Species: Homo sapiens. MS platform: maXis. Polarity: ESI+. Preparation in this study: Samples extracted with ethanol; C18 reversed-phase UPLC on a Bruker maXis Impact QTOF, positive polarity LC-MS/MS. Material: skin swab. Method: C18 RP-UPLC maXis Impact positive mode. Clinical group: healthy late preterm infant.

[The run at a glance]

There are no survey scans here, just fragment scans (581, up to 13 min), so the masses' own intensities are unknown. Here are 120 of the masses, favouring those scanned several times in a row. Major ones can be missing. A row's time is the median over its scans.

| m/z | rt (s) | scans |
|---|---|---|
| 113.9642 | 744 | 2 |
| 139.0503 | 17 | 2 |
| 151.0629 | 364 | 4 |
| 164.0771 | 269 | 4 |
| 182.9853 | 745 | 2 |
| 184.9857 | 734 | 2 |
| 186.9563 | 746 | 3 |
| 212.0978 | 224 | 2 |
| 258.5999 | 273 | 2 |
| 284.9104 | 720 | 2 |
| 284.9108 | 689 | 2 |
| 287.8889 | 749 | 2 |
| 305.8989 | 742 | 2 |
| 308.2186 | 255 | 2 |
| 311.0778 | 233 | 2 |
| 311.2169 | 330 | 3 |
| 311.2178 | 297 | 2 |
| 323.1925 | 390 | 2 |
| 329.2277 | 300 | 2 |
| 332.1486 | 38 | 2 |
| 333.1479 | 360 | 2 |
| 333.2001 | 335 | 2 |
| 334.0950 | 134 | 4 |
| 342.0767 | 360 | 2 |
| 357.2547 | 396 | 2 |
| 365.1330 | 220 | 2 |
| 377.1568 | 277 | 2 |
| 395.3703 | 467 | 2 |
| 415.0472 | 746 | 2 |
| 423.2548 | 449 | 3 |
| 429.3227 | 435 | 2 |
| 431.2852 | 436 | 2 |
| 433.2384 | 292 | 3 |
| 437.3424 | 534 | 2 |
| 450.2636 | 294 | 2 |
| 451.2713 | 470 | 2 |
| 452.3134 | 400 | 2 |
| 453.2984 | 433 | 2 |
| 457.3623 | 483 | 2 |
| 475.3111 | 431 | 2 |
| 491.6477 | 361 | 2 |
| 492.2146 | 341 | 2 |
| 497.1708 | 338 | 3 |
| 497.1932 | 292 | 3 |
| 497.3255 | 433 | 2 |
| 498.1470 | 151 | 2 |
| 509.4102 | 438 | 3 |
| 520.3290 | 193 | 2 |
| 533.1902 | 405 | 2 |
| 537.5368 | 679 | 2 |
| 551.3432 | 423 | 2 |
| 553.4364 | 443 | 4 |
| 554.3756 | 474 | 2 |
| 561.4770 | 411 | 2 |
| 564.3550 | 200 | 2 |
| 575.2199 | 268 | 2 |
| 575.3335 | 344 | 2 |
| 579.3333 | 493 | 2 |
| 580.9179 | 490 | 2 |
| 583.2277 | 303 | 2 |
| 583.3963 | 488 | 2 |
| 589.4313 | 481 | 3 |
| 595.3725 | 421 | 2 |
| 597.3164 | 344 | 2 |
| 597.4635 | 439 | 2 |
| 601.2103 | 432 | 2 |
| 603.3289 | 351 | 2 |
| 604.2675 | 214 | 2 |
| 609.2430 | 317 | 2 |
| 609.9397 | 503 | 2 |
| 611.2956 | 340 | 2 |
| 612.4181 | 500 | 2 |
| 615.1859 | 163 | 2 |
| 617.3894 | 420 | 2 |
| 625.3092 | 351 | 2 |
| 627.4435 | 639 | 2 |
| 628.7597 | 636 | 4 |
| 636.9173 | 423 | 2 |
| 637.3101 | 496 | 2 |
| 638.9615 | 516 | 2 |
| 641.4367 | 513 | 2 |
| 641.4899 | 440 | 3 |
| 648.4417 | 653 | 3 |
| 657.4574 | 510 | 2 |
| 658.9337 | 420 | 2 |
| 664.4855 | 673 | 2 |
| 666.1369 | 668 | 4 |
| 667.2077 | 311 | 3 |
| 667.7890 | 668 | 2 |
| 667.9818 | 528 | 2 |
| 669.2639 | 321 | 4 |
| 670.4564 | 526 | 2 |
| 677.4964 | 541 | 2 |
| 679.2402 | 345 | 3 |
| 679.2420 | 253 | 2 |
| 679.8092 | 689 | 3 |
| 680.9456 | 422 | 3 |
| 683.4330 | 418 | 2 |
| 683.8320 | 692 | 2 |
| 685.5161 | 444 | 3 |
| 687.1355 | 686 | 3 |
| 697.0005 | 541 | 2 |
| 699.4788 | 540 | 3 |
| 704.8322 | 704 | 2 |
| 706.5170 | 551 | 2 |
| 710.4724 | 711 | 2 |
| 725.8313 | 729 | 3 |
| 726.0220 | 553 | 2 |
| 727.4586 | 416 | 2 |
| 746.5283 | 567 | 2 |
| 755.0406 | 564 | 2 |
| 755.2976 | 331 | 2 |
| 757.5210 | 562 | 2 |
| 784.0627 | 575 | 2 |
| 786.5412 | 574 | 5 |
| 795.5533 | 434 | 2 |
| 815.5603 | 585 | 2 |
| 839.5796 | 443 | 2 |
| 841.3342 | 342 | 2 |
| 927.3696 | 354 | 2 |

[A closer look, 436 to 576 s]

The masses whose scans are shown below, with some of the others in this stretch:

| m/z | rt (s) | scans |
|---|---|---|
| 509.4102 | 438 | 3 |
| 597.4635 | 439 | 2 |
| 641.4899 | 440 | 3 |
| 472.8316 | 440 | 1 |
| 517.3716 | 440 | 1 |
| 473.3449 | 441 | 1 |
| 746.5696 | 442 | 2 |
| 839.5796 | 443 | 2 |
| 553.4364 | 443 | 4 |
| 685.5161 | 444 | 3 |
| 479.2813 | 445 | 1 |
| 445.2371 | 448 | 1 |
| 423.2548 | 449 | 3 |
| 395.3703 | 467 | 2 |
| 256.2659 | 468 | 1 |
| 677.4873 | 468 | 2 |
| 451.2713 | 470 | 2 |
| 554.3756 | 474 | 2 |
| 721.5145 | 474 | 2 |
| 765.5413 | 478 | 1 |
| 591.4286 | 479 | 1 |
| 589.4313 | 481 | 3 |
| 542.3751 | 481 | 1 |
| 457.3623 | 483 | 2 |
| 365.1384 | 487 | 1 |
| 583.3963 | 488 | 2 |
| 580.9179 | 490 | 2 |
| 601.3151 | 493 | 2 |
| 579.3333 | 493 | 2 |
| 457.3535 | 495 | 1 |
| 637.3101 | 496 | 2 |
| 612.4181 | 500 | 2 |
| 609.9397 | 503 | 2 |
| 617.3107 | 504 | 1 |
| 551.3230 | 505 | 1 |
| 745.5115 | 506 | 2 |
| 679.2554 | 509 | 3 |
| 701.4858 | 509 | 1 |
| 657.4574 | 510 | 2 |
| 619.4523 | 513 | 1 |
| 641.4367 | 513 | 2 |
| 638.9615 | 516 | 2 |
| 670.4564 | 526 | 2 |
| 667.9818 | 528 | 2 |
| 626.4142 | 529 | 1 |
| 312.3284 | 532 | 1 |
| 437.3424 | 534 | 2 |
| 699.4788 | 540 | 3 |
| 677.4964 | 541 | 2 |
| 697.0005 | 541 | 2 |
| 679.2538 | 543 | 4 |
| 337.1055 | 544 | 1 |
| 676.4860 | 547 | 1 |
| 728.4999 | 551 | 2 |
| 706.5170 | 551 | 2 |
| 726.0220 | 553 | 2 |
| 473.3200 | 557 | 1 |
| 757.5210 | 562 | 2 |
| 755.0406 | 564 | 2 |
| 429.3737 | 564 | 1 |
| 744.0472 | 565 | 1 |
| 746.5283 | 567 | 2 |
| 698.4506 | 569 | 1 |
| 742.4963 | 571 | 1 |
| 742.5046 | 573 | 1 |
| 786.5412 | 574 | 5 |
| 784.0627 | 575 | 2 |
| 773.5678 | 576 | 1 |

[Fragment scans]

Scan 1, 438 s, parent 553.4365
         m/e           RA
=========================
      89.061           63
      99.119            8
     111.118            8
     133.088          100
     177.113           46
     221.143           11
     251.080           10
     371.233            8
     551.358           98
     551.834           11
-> Likely formula C29H60O9 ([M+H]+, ion C29H61O9+). (p = 0.86). Likely class: Organooxygen compounds. This scan alone may not settle the call.
Fragment ions: 89.061 C4H9O2+ | 111.118 C8H15+ | 133.088 C6H13O3+ | 177.113 C8H17O4+
Ranked candidates for C29H60O9 [M+H]+: CCCCCCCCCCCCCOCCOCCOCCOCCOCCOCCOCCOCCO: 19% | something else: 81%

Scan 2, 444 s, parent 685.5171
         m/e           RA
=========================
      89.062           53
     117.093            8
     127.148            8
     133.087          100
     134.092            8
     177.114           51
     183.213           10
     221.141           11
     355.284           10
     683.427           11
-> Likely formula C35H72O12 ([M+H]+, ion C35H73O12+). (p = 0.88). Likely class: Organooxygen compounds.
Fragment ions: 127.148 C9H19+ | 133.087 C6H13O3+ | 177.114 C8H17O4+ | 183.213 C13H27+ | 221.141 C10H21O5+ | 355.284 C21H39O4+
Ranked candidates for C35H72O12 [M+H]+: CCCCCCCCCCCCCOCCOCCOCCOCCOCCOCCOCCOCCOCCOCCOCCO: 42% | CC(C)CCCCCCCCCCOCCOCCOCCOCCOCCOCCOCCOCCOCCOCCOCCO: 5% | something else: 53%

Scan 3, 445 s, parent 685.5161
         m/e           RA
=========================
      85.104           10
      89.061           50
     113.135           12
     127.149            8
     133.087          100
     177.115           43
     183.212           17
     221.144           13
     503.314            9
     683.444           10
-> Likely formula C35H72O12 ([M+H]+, ion C35H73O12+). (p = 0.88). Likely class: Organooxygen compounds.
Fragment ions: 89.061 C4H9O2+ | 113.135 C8H17+ | 127.149 C9H19+ | 133.087 C6H13O3+ | 177.115 C8H17O4+ | 183.212 C13H27+
Ranked candidates for C35H72O12 [M+H]+: CCCCCCCCCCCCCOCCOCCOCCOCCOCCOCCOCCOCCOCCOCCOCCO: 42% | CC(C)CCCCCCCCCCOCCOCCOCCOCCOCCOCCOCCOCCOCCOCCOCCO: 5% | something else: 53%

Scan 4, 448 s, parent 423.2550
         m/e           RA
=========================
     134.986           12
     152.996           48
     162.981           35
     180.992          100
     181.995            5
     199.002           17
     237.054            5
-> [M+H]+ of C20H39O7P; best candidate, uncertain: dibutyl 2-dibutoxyphosphorylbutanedioate, CCCCOC(=O)CC(C(=O)OCCCC)P(=O)(OCCCC)OCCCC. This scan alone may not settle the call. (p = 0.53).
Fragment ions: 134.986 C3H4O4P+ | 152.996 C3H6O5P+ | 162.981 C4H4O5P+ | 180.992 C4H6O6P+ | 237.054 C8H14O6P+
Ranked candidates for C20H39O7P [M+H]+: dibutyl 2-dibutoxyphosphorylbutanedioate, CCCCOC(=O)CC(C(=O)OCCCC)P(=O)(OCCCC)OCCCC: 53% | something else: 47%

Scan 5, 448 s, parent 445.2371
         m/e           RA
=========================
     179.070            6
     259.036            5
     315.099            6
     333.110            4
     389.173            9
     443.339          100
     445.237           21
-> Comes out with scan 4, and together they fit one molecule, C20H39O7P, as [M+H]+ there and [M+Na]+ here. That would make the ion C20H39NaO7P+.

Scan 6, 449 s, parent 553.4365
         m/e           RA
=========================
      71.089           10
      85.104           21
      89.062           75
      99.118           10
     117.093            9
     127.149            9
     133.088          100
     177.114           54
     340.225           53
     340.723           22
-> Composition C29H61O9+; not identified further. This scan alone may not settle the call. Much of the strong signal is not assigned to this ion.

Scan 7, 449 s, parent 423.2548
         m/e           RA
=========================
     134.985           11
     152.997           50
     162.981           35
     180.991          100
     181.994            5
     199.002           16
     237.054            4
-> [M+H]+ of C20H39O7P; best candidate, uncertain: dibutyl 2-dibutoxyphosphorylbutanedioate, CCCCOC(=O)CC(C(=O)OCCCC)P(=O)(OCCCC)OCCCC. This scan alone may not settle the call. (p = 0.55).
Fragment ions: 134.985 C3H4O4P+ | 152.997 C3H6O5P+ | 162.981 C4H4O5P+ | 180.991 C4H6O6P+ | 237.054 C8H14O6P+
Ranked candidates for C20H39O7P [M+H]+: dibutyl 2-dibutoxyphosphorylbutanedioate, CCCCOC(=O)CC(C(=O)OCCCC)P(=O)(OCCCC)OCCCC: 55% | something else: 45%

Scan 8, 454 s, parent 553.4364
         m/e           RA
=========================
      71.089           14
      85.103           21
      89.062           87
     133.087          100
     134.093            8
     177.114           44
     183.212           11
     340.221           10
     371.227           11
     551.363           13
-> Likely formula C29H60O9 ([M+H]+, ion C29H61O9+). This scan alone may not settle the call. (p = 0.83).
Fragment ions: 85.103 C6H13+ | 89.062 C4H9O2+ | 133.087 C6H13O3+ | 177.114 C8H17O4+ | 183.212 C13H27+ | 371.227 C16H35O9+
Ranked candidates for C29H60O9 [M+H]+: CCCCCCCCCCCCCOCCOCCOCCOCCOCCOCCOCCOCCO: 29% | CC(C)CCCCCCCCCCOCCOCCOCCOCCOCCOCCOCCOCCO: 4% | something else: 67%

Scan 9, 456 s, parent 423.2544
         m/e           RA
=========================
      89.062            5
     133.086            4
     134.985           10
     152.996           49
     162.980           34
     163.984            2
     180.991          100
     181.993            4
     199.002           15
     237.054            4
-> Best ion formula, uncertain: C20H40O7P+. This scan alone may not settle the call. (p = 0.62).
Fragment ions: 89.062 C4H9O2+ | 134.985 C3H4O4P+ | 152.996 C3H6O5P+ | 162.980 C4H4O5P+ | 180.991 C4H6O6P+
Ranked candidates for C20H39O7P [M+H]+: dibutyl 2-dibutoxyphosphorylbutanedioate, CCCCOC(=O)CC(C(=O)OCCCC)P(=O)(OCCCC)OCCCC: 29% | something else: 71%

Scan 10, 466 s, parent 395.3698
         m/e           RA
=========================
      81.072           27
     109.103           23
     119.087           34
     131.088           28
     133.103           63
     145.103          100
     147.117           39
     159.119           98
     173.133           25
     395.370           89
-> Likely formula C29H50O2 ([M+H-2H2O]+, ion C29H47+). (p = 0.88). Likely class: Steroids and steroid derivatives.
Fragment ions: 81.072 C6H9+ | 109.103 C8H13+ | 119.087 C9H11+ | 145.103 C11H13+ | 147.117 C11H15+ | 159.119 C12H15+ | 173.133 C13H17+ | 395.370 C29H47+ (precursor)

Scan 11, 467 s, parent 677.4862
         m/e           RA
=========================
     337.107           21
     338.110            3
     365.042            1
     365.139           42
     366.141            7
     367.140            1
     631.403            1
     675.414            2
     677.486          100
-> Best ion formula, uncertain: C34H70NaO11+. Another ion of the same compound would help confirm this.

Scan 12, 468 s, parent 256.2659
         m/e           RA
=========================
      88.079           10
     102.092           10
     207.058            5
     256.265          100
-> Best ion formula, uncertain: C16H34NO+.

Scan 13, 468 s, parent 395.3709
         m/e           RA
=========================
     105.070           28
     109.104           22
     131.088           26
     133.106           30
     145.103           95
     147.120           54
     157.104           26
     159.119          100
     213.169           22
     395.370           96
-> Best ion formula, uncertain: C29H47+. (p = 0.89). Likely class: Steroids and steroid derivatives. This scan alone may not settle the call.
Fragment ions: 105.070 C8H9+ | 145.103 C11H13+ | 159.119 C12H15+ | 395.370 C29H47+ (precursor)

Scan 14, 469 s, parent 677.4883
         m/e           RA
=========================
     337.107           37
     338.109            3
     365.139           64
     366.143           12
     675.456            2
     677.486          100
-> Best ion formula, uncertain: C34H70NaO11+. Another ion of the same compound would help confirm this.

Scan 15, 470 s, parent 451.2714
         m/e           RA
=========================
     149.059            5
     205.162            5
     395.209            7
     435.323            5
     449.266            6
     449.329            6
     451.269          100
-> Best ion formula, uncertain: C23H40NaO7+. Another ion of the same compound would help confirm this.

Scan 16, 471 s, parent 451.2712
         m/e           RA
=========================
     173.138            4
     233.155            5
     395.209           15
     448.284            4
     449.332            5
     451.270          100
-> Best ion formula, uncertain: C23H40NaO7+. Another ion of the same compound would help confirm this. (p = 0.65).
Fragment ions: 233.155 C15H21O2+ | 395.209 C19H32NaO7+ (C4H8 lost) | 451.270 C23H40NaO7+ (precursor)

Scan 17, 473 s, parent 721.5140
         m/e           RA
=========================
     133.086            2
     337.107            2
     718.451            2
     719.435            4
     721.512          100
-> Best ion formula, uncertain: C36H74NaO12+. Another ion of the same compound would help confirm this.

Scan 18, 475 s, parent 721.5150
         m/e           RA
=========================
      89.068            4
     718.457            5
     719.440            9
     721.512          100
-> Best ion formula, uncertain: C36H74NaO12+. Another ion of the same compound would help confirm this.

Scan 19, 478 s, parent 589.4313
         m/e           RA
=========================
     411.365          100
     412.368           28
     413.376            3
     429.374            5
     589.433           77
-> [M+Na]+ of C30H62O9; a weak lead is CCCCCCCCCCCCCCOCCOCCOCCOCCOCCOCCOCCOCCO or something close to it. Another ion of the same compound would help confirm this. (p = 0.53)

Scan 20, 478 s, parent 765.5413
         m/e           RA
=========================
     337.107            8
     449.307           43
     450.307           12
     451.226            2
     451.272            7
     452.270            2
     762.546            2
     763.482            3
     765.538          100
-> Best ion formula, uncertain: C42H79NaO8P+. Another ion of the same compound would help confirm this. (p = 0.77)

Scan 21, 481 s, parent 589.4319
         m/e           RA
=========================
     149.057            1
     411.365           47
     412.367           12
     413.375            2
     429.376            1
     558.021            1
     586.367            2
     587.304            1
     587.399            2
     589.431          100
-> [M+Na]+ of C30H62O9; a weak lead is CCCCCCCCCCCCCCOCCOCCOCCOCCOCCOCCOCCOCCO or something close to it. Another ion of the same compound would help confirm this. (p = 0.50)

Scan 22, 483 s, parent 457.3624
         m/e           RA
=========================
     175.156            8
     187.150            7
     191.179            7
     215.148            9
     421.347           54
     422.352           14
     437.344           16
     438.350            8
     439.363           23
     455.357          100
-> Best ion formula, uncertain: C30H47O3+. What was isolated is the M+2 isotope of that ion. (p = 0.74)

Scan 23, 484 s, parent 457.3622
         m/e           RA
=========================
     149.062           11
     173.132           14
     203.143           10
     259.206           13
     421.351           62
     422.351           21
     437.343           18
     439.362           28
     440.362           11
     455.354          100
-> Best ion formula, uncertain: C30H47O3+. What was isolated is the M+2 isotope of that ion. (p = 0.69)

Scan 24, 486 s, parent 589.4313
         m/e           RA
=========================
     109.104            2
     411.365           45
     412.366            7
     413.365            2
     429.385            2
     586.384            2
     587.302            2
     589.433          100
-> [M+Na]+ of C30H62O9; a weak lead is CCCCCCCCCCCCCCOCCOCCOCCOCCOCCOCCOCCOCCO or something close to it. (p = 0.59). Likely class: Organooxygen compounds. Another ion of the same compound would help confirm this.
Fragment ions: 413.365 C25H49O4+ | 589.433 C30H62NaO9+ (precursor)

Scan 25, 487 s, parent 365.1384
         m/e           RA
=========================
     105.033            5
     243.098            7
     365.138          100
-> Best ion formula, uncertain: C20H22NaO5+. (p = 0.63).
Fragment ions: 243.098 C13H16NaO3+ | 365.138 C20H22NaO5+ (precursor)
Ranked candidates for C20H22O5 [M+Na]+: Di(propylene glycol) dibenzoate, CC(COCC(C)OC(=O)c1ccccc1)OC(=O)c1ccccc1: 29% | 2-(2-benzoyloxypropoxy)propyl benzoate, CC(COC(=O)c1ccccc1)OCC(C)OC(=O)c1ccccc1: 9% | 3-(3-benzoyloxypropoxy)propyl benzoate, O=C(OCCCOCCCOC(=O)c1ccccc1)c1ccccc1: 6% | [2-(benzoyloxymethyl)-2-(hydroxymethyl)butyl] benzoate, CCC(CO)(COC(=O)c1ccccc1)COC(=O)c1ccccc1: 5% | something else: 51%

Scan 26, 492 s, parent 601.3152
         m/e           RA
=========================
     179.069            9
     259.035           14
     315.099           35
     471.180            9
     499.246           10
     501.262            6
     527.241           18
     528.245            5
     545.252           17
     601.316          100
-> Likely formula C28H51O10P ([M+Na]+, ion C28H51NaO10P+). This scan alone may not settle the call. (p = 0.77).
Fragment ions: 471.180 C20H33NaO9P+ | 527.241 C24H41NaO9P+ (C4H10O lost) | 545.252 C24H43NaO10P+ (C4H8 lost) | 601.316 C28H51NaO10P+ (precursor)

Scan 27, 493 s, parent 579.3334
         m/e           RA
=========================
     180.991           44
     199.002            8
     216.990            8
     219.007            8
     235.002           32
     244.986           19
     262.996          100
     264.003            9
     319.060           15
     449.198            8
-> Elutes with scan 26, and the two masses fit one molecule, C28H51O10P, as [M+Na]+ there and [M+H]+ here. The ion is then C28H52O10P+.
Fragment ions: 180.991 C4H6O6P+ | 216.990 C7H6O6P+ | 244.986 C8H6O7P+ | 449.198 C20H34O9P+
Ranked candidates for C28H51O10P [M+H]+: CCCCOC(=O)CC(C(=O)OCCCC)P(=O)(OCCCC)C(CC(=O)OCCCC)C(=O)OCCCC (in silico): 13% | something else: 87%

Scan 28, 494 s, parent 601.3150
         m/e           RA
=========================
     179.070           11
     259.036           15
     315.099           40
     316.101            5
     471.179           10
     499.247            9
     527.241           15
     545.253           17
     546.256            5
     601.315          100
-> Likely formula C28H51O10P ([M+Na]+, ion C28H51NaO10P+). This scan alone may not settle the call. (p = 0.78).
Fragment ions: 471.179 C20H33NaO9P+ | 527.241 C24H41NaO9P+ (C4H10O lost) | 545.253 C24H43NaO10P+ (C4H8 lost) | 601.315 C28H51NaO10P+ (precursor)

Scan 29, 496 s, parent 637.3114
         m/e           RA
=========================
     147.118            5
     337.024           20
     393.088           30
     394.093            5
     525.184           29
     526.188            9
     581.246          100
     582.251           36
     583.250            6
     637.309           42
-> Losses from the precursor: C4H8 to 581.246. Formula candidates: C29H49O15+ 0.18. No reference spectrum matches.

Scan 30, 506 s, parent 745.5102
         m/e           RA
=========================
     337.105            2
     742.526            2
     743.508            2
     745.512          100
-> Composition C38H74NaO12+; not identified further. Another ion of the same compound would help confirm this.

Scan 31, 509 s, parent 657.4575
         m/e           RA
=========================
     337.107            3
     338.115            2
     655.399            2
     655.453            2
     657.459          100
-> Composition C34H66NaO10+; not identified further. This scan alone may not settle the call.

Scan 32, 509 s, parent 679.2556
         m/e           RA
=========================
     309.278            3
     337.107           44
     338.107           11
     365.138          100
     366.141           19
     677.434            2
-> Formula candidates: C40H39O10+ 0.21; C33H43O15+ 0.15. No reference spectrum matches.

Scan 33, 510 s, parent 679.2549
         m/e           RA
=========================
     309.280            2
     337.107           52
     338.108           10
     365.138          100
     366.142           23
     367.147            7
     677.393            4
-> Formula candidates: C40H39O10+ 0.12. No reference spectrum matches.

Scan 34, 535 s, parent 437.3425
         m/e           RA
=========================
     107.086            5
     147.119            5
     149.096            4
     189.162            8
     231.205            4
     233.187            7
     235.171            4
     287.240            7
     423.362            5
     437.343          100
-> Likely formula C30H44O2 ([M+H]+, ion C30H45O2+). (p = 0.74).
Fragment ions: 107.086 C8H11+ | 147.119 C11H15+ | 149.096 C10H13O+ | 189.162 C14H21+ | 235.171 C15H23O2+ | 287.240 C20H31O+ | 437.343 C30H45O2+ (precursor)
Ranked candidates for C30H48O4 [M+H-2H2O]+: Hederagenin, CC1(C)CCC2(C(=O)O)CCC3(C)C(=CCC4C5(C)CCC(O)C(C)(CO)C5CCC43C)C2C1: 18% | something else: 82%

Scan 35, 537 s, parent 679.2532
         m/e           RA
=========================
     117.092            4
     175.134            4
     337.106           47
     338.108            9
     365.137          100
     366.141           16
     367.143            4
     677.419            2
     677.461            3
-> Formula candidates: C40H39O10+ 0.17. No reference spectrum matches.

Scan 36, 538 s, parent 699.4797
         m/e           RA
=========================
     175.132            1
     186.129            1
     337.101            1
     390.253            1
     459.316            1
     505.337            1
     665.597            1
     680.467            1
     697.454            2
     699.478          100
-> Best ion formula, uncertain: C38H69NO8P+. What was isolated is the M+1 isotope of that ion.

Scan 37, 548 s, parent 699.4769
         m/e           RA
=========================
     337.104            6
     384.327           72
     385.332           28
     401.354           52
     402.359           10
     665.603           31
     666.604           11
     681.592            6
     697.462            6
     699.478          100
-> A weak lead: PC 30:4, C38H68NO8P, [M+H]+. What was isolated is the M+1 isotope of that ion. (p = 0.58)

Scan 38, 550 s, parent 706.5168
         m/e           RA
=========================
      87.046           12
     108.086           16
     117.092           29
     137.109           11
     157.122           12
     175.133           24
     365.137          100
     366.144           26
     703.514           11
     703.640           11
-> Best ion formula, uncertain: C41H73NO6P+. Another ion of the same compound would help confirm this.

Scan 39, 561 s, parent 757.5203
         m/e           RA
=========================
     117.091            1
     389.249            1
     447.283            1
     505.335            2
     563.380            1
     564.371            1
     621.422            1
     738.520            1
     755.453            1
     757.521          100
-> Best ion formula, uncertain: C42H75N2NaO6P+. Another ion of the same compound would help confirm this.

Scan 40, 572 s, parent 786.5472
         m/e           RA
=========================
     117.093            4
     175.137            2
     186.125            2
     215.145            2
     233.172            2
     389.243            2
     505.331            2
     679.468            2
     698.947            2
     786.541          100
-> A weak lead: PC O-36:6, C44H78NO7P, [M+Na]+. Another ion of the same compound would help confirm this. (p = 0.57).
Fragment ions: 117.093 C6H13O2+ | 186.125 C11H17NNa+ | 215.145 C15H19O+ | 786.541 C44H78NNaO7P+ (precursor)

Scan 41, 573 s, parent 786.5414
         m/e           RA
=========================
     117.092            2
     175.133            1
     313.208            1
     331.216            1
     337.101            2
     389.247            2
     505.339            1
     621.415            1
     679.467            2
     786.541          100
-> Probably PC O-36:6, C44H78NO7P, as [M+Na]+. Another ion of the same compound would help confirm this. (p = 0.73).
Fragment ions: 117.092 C6H13O2+ | 175.133 C9H19O3+ | 786.541 C44H78NNaO7P+ (precursor)

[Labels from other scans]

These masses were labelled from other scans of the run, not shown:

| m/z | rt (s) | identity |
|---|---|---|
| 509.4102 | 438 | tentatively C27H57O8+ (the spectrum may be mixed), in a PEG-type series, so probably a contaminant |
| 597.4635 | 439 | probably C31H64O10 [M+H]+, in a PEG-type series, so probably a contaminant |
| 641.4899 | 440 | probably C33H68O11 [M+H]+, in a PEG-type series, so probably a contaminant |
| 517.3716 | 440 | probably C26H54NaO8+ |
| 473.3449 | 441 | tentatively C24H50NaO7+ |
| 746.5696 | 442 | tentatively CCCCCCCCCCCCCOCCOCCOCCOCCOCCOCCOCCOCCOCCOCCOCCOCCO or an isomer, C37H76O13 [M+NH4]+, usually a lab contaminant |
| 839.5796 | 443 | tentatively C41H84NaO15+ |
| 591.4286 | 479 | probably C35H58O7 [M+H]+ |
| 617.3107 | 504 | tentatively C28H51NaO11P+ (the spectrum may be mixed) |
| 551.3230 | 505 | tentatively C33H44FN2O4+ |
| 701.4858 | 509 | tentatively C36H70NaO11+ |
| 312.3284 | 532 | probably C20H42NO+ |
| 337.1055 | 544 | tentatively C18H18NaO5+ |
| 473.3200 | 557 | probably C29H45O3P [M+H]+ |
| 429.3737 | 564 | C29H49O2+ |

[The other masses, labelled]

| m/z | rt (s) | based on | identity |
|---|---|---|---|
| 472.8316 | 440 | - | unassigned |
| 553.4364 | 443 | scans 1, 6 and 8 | probably C29H60O9 [M+H]+, in a PEG-type series, so probably a contaminant |
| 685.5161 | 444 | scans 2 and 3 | probably C35H72O12 [M+H]+, in a PEG-type series, so probably a contaminant |
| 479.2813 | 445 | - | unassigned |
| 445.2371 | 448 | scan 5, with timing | probably [M+Na]+ of the molecule that gives 423.2548 (tentatively dibutyl 2-dibutoxyphosphorylbutanedioate), usually a lab contaminant |
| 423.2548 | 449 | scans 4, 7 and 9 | tentatively dibutyl 2-dibutoxyphosphorylbutanedioate, C20H39O7P [M+H]+, usually a lab contaminant |
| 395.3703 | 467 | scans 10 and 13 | probably C29H50O2 [M+H-2H2O]+ |
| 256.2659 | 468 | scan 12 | tentatively C16H34NO+ |
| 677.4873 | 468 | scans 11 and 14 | tentatively C34H70NaO11+ |
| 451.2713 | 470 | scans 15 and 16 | tentatively C23H40NaO7+ |
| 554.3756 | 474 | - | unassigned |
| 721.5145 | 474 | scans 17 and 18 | tentatively C36H74NaO12+ |
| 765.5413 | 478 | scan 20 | tentatively C42H79NaO8P+ |
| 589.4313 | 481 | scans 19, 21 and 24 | tentatively CCCCCCCCCCCCCCOCCOCCOCCOCCOCCOCCOCCOCCO or an isomer, C30H62O9 [M+Na]+, usually a lab contaminant |
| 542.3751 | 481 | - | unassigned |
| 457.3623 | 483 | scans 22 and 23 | perhaps an isotope peak of C30H47O3+ |
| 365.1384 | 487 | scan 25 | tentatively C20H22NaO5+ |
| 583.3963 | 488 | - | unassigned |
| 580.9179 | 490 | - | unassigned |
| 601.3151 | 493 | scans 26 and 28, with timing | probably [M+Na]+ of the molecule that gives 579.3333 (C28H51O10P) |
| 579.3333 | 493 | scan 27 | probably C28H51O10P [M+H]+ |
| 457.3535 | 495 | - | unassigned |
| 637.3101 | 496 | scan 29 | unassigned |
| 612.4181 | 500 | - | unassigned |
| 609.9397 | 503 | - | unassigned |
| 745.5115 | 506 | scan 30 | probably C38H74NaO12+ |
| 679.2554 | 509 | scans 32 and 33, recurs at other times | unassigned (perhaps background, or a peak's tail) |
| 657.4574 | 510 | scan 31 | probably C34H66NaO10+ |
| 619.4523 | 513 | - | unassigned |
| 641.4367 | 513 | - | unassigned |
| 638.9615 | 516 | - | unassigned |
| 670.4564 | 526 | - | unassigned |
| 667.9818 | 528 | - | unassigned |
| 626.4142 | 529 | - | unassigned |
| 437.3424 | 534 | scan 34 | probably C30H44O2 [M+H]+ |
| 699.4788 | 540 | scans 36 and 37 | perhaps an isotope peak of C38H69NO8P+ |
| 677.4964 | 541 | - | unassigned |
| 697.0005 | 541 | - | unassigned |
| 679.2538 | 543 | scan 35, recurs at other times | unassigned (perhaps background, or a peak's tail) |
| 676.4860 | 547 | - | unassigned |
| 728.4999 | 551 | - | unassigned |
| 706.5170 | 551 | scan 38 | tentatively C41H73NO6P+ |
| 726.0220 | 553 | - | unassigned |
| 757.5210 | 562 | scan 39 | tentatively C42H75N2NaO6P+ |
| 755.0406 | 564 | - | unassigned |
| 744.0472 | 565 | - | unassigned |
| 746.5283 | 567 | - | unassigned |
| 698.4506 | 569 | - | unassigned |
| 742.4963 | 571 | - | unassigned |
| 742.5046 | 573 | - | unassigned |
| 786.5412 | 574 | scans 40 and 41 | likely PC O-36:6, C44H78NO7P [M+Na]+ |
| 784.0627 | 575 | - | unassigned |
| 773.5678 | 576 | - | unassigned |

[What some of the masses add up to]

- At 449 s, 2 masses probably come from one molecule, tentatively dibutyl 2-dibutoxyphosphorylbutanedioate (C20H39O7P), usually a lab contaminant: 423.2548 [M+H]+ and 445.2371 [M+Na]+.
- At 493 s, 2 masses probably come from one molecule, C28H51O10P: 579.3333 [M+H]+ and 601.3151 [M+Na]+.